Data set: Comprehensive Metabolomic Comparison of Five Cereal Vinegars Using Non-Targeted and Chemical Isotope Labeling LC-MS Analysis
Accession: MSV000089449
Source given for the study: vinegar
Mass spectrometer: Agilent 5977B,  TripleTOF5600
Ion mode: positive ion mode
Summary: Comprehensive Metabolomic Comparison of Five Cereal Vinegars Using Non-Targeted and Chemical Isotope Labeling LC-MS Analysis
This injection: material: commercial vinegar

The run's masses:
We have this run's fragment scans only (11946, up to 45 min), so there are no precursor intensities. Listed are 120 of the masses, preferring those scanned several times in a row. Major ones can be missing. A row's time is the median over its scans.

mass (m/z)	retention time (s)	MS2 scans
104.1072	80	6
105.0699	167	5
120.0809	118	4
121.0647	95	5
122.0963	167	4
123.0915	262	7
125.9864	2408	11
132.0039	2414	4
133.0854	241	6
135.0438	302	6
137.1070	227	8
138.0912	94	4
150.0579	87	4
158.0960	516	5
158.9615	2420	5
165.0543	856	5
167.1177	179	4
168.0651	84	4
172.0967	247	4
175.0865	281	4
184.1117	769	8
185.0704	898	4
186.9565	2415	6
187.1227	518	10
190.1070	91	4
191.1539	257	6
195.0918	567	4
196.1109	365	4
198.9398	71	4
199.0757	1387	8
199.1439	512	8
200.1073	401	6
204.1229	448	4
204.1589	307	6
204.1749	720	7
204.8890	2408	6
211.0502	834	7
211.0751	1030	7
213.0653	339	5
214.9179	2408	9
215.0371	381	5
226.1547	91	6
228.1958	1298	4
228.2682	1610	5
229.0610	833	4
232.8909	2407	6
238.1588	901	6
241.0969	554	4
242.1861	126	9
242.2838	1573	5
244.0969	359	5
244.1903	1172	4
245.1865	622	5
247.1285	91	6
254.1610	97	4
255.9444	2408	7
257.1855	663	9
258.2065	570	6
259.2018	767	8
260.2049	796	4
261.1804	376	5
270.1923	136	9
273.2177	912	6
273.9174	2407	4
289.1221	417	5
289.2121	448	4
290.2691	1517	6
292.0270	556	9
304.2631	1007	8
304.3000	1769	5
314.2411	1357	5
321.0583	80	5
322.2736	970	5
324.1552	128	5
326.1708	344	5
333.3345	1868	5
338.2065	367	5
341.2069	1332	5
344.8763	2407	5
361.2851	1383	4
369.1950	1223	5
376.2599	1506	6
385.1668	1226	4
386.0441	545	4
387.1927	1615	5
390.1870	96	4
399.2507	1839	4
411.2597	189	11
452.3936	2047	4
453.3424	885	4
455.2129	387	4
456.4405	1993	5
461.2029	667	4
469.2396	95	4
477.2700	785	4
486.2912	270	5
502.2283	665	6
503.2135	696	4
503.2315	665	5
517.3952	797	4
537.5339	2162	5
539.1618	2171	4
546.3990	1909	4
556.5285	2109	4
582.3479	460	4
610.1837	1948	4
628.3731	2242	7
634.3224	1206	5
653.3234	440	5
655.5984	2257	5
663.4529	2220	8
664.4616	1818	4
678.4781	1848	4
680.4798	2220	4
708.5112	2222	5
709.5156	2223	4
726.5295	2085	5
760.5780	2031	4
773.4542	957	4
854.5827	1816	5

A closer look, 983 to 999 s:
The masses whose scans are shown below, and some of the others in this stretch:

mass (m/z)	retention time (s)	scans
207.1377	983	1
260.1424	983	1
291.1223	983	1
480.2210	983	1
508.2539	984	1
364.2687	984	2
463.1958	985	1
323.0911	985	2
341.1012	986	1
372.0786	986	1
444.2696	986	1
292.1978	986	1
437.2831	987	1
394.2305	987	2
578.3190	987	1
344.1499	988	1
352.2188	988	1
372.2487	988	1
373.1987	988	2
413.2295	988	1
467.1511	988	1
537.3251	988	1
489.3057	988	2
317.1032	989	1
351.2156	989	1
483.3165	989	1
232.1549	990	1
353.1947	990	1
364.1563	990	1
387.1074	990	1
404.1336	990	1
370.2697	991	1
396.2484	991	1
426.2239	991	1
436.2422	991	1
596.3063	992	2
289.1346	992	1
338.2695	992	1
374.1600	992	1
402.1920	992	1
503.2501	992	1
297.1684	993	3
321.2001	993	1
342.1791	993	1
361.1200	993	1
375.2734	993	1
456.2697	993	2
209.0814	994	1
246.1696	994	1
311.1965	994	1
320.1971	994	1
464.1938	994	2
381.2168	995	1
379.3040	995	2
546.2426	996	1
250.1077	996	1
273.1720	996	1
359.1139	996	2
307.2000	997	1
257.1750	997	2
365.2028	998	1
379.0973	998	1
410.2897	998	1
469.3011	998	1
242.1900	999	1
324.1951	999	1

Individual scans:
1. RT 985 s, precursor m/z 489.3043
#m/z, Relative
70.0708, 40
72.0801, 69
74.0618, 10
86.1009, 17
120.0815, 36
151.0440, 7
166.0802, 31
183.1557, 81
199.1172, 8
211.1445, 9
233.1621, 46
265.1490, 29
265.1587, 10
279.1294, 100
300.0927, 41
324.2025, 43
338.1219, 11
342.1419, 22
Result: Fragments with one fitting formula: 120.0815 C8H10N+, 72.0801 C4H10N+.

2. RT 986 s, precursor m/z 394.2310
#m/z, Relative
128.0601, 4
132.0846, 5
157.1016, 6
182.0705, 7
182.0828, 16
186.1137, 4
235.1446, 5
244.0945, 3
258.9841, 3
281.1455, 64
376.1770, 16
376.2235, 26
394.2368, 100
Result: Precursor loses H2O to 376.2235. Fragments with one fitting formula: 157.1016 C12H13+.

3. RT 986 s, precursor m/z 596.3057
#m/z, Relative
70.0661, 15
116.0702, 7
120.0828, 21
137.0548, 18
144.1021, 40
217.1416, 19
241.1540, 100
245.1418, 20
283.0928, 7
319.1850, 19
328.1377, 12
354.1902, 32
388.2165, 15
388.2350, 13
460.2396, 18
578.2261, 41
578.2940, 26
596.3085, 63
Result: Fragments with one fitting formula: 116.0702 C5H10NO2+, 70.0661 C4H8N+.

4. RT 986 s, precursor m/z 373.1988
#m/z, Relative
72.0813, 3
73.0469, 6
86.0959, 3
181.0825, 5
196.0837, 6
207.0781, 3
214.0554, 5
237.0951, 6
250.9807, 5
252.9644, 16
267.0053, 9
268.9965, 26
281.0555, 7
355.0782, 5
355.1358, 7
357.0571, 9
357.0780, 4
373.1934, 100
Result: Fragments with one fitting formula: 86.0959 C5H12N+, 72.0813 C4H10N+.

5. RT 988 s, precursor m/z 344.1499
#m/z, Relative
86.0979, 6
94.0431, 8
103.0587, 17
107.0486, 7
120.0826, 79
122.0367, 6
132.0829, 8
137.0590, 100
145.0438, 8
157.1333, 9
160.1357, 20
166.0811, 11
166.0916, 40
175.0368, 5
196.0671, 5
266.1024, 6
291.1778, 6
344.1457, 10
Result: Ion formula probably C19H22NO5+. Much of the strong signal is not assigned to this ion.

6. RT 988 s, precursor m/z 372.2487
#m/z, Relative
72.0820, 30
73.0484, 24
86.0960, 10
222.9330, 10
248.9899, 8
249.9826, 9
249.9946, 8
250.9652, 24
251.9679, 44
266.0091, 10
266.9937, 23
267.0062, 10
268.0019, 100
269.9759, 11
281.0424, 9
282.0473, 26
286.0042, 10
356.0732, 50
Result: Ion formula probably C18H34N3O5+. The call may need more than this one scan. Much of the strong signal is not assigned to this ion.

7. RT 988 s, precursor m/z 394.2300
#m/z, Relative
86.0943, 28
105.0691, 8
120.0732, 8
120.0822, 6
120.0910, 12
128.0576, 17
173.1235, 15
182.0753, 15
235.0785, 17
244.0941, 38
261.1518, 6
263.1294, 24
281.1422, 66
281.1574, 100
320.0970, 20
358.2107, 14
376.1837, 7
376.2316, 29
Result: Precursor loses 2 H2O to 358.2107. Fragments with one fitting formula: 120.0822 C8H10N+.

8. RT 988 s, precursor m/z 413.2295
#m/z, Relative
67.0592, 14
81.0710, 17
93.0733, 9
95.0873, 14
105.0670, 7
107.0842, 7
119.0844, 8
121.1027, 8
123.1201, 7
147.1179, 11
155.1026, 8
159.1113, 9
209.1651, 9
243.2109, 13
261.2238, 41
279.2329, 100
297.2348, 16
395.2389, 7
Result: Fragments with one fitting formula: 147.1179 C11H15+, 81.0710 C6H9+.

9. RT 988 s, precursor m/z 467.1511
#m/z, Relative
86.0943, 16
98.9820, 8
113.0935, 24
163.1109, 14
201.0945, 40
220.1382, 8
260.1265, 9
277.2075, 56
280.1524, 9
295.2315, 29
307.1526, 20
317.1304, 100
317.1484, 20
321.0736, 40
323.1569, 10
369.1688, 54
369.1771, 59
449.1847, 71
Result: Precursor loses H3PO4 to 369.1771.

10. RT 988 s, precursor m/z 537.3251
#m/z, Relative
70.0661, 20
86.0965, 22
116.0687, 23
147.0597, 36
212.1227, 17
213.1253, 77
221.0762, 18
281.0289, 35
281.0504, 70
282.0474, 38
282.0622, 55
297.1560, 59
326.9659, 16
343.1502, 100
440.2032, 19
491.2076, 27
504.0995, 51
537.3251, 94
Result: Fragments with one fitting formula: 86.0965 C5H12N+, 70.0661 C4H8N+.

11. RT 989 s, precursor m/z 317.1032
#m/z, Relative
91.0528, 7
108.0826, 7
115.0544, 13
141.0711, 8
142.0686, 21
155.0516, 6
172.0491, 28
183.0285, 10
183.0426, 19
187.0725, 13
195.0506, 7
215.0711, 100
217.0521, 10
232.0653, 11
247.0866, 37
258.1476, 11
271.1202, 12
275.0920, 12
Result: Fragments with one fitting formula: 141.0711 C11H9+, 115.0544 C9H7+.

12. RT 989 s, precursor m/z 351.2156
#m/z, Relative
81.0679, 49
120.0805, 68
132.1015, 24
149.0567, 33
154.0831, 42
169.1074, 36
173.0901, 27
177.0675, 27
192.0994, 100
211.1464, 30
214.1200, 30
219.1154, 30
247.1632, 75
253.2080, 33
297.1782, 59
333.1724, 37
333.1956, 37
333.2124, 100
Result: Fragments with one fitting formula: 120.0805 C8H10N+.

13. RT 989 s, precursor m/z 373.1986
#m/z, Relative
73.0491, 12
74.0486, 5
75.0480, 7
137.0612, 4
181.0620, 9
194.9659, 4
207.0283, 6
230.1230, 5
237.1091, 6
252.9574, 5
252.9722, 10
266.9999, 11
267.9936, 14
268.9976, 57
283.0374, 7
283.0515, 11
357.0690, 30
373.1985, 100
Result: The ion is C20H30NaO5+. This ion alone may not settle the call.

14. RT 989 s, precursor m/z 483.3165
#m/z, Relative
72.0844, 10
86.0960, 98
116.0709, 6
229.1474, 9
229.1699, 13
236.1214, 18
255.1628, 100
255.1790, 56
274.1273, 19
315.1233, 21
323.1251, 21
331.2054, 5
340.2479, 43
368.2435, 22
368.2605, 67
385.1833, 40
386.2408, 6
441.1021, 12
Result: Fragments with one fitting formula: 116.0709 C5H10NO2+, 86.0960 C5H12N+.

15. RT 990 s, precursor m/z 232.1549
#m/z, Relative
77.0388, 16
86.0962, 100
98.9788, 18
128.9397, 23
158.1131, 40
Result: Ion formula probably C11H22NO4+. This scan alone may not settle the call.
Annotated peaks: m/z 86.0962 C5H12N+; m/z 77.0388 C6H5+

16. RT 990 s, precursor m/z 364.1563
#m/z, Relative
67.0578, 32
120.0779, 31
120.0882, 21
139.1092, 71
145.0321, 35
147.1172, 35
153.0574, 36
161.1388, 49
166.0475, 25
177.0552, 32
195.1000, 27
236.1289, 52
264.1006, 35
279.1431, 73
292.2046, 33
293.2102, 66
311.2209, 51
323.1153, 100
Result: Fragments with one fitting formula: 147.1172 C11H15+.

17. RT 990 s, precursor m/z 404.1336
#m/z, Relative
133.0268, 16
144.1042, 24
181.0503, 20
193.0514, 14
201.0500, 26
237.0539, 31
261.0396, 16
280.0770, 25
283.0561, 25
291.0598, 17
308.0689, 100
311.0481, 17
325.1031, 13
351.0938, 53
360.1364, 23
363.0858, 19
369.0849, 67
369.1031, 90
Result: Unassigned.

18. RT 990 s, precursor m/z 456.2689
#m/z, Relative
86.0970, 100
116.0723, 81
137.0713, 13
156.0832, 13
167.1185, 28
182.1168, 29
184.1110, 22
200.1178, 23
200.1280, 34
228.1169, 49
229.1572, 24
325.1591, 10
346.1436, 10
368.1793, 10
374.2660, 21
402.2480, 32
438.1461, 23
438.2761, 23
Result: Fragments with one fitting formula: 86.0970 C5H12N+.

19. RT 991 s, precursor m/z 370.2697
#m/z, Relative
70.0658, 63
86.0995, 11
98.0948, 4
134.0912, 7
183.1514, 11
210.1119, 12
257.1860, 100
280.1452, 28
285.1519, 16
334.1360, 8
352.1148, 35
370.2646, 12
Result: The ion is C19H36N3O4+.
Annotated peaks: m/z 257.1860 C13H25N2O3+; m/z 210.1119 C11H16NO3+; m/z 70.0658 C4H8N+

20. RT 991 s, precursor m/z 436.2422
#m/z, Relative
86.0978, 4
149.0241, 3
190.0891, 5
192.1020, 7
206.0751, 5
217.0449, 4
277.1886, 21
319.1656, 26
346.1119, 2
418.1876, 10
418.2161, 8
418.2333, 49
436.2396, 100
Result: Precursor loses H2O to 418.2333. Tentative formulas, best first: C20H35N3NaO6+, score 0.10.

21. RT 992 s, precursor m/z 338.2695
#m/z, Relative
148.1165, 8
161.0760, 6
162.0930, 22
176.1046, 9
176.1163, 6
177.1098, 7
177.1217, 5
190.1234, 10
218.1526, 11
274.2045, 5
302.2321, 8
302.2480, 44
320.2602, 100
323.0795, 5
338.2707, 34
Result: Precursor loses H2O to 320.2602, 2 H2O to 302.2480. Tentative formulas, best first: C20H36NO3+, score 0.77. The first would be C20H35NO3 as [M+H]+. Under C20H36NO3+: fragments: 320.2602 C20H34NO2+, 302.2480 C20H32NO+.

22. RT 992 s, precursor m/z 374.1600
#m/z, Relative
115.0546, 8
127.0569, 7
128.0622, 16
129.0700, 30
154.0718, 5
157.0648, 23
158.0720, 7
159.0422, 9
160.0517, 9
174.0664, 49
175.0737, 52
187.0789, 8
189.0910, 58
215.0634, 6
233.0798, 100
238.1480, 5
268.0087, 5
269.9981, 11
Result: [M+NH4]+ of C20H20O6; a weak lead is Conidendrin, COc1cc(C2c3cc(O)c(OC)cc3CC3C(=O)OCC32)ccc1O or something close to it.
Possible structures for C20H20O6 [M+NH4]+ (probability): Conidendrin, COc1cc(C2c3cc(O)c(OC)cc3CC3C(=O)OCC32)ccc1O, p=35%; COc1cc(C2c3cc(O)c(OC)cc3CC3COC(=O)C32)ccc1O (in silico), p=5%; not listed, p=60%
Annotated peaks: m/z 233.0798 C13H13O4+; m/z 189.0910 C12H13O2+; m/z 157.0648 C11H9O+; m/z 154.0718 C4H12NO5+; m/z 129.0700 C10H9+; m/z 128.0622 C10H8+•; m/z 115.0546 C9H7+

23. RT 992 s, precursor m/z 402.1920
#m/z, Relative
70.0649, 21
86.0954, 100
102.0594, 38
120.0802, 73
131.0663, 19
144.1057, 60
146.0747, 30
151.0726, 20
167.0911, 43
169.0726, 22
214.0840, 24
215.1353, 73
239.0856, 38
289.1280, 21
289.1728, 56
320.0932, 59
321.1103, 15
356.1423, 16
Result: Fragments with one fitting formula: 70.0649 C4H8N+.

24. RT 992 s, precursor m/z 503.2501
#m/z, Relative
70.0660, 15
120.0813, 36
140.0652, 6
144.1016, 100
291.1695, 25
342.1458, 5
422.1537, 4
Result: Fragments with one fitting formula: 120.0813 C8H10N+, 70.0660 C4H8N+. Tentative formulas, best first: C23H40N2O8P+, score 0.13.

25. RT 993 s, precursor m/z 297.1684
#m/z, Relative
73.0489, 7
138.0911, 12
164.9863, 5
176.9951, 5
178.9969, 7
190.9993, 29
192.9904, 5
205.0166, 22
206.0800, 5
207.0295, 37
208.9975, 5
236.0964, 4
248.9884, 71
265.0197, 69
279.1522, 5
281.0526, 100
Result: Likely siloxane background ion.

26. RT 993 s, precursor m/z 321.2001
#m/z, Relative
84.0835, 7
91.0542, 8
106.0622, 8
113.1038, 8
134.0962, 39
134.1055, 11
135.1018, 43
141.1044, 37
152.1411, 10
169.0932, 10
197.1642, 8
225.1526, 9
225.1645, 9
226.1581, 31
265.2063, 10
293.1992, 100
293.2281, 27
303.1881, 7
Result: Fragments with one fitting formula: 135.1018 C6H15O3+, 134.0962 C9H12N+, 91.0542 C7H7+.

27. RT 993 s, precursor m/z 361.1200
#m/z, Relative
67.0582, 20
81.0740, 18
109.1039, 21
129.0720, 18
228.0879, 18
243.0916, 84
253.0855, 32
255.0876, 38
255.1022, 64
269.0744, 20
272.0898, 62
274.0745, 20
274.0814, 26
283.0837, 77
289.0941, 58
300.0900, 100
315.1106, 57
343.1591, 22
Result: Ion formula probably C18H18FN2O5+.
Possible structures for C18H17FN2O5 [M+H]+ (probability): COc1cc(-c2nc3c(CC(=O)O)c(F)ccc3[nH]2)cc(OC)c1OC, p=20%; not listed, p=80%
Annotated peaks: m/z 315.1106 C17H17NO5+•; m/z 300.0900 C16H13FN2O3+•; m/z 289.0941 C15H15NO5+•; m/z 269.0744 C15H10FN2O2+ (loss of C3H8O3); m/z 253.0855 C16H13O3+; m/z 243.0916 C17H11N2+; m/z 228.0879 C10H14NO5+; m/z 129.0720 C7H10FO+

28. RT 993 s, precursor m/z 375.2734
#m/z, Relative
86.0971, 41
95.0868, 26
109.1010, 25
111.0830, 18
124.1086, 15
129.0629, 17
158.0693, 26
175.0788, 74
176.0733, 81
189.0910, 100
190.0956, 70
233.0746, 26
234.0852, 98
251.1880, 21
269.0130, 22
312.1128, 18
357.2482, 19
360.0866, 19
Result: Fragments with one fitting formula: 109.1010 C8H13+, 95.0868 C7H11+, 86.0971 C5H12N+.

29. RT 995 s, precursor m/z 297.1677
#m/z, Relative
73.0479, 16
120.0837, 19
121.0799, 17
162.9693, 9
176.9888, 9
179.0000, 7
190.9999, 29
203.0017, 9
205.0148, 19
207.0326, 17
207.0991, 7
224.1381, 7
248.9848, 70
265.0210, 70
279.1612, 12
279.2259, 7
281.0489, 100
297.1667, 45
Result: Likely siloxane background ion.

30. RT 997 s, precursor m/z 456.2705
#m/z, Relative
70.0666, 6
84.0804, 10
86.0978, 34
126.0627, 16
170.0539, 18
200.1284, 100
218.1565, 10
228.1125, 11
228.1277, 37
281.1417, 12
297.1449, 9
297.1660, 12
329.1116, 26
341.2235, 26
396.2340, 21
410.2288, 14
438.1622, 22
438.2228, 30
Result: Precursor loses C2H6O to 410.2288. Fragments with one fitting formula: 84.0804 C5H10N+.

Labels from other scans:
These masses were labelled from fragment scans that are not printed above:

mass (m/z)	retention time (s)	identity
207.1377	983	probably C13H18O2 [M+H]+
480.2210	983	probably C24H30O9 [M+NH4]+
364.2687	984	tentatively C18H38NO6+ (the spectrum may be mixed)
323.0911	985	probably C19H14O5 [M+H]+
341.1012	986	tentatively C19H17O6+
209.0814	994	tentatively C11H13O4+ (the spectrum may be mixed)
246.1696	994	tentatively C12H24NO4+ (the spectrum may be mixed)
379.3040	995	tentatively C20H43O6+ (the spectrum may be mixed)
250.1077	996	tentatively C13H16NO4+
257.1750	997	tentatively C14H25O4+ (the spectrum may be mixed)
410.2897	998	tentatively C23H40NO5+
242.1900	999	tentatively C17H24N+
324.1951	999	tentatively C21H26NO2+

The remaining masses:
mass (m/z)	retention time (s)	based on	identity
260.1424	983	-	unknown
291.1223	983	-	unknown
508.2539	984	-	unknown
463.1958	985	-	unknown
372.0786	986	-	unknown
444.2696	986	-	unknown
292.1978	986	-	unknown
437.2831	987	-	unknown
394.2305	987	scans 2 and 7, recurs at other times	unknown (perhaps background, or a peak's tail)
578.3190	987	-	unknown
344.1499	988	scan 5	tentatively C19H22NO5+ (the spectrum may be mixed)
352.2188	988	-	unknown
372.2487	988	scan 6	tentatively C18H34N3O5+ (the spectrum may be mixed)
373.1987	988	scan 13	probably C20H30NaO5+
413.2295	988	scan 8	unknown
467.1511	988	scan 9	unknown
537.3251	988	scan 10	unknown
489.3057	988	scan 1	unknown
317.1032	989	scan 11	unknown
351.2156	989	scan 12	unknown
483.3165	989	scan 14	unknown
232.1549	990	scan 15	tentatively C11H22NO4+
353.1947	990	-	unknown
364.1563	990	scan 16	unknown
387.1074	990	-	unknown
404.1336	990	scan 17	unknown
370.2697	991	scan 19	C19H36N3O4+
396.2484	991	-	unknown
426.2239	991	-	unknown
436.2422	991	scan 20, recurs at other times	unknown (perhaps background, or a peak's tail)
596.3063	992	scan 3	unknown
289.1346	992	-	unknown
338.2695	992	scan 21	unknown
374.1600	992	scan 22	tentatively Conidendrin or an isomer, C20H20O6 [M+NH4]+
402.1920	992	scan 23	unknown
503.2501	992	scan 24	unknown
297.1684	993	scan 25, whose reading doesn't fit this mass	unknown
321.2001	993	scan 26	unknown
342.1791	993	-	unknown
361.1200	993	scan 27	tentatively C18H18FN2O5+
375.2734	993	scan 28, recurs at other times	unknown (perhaps background, or a peak's tail)
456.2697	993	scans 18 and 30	unknown
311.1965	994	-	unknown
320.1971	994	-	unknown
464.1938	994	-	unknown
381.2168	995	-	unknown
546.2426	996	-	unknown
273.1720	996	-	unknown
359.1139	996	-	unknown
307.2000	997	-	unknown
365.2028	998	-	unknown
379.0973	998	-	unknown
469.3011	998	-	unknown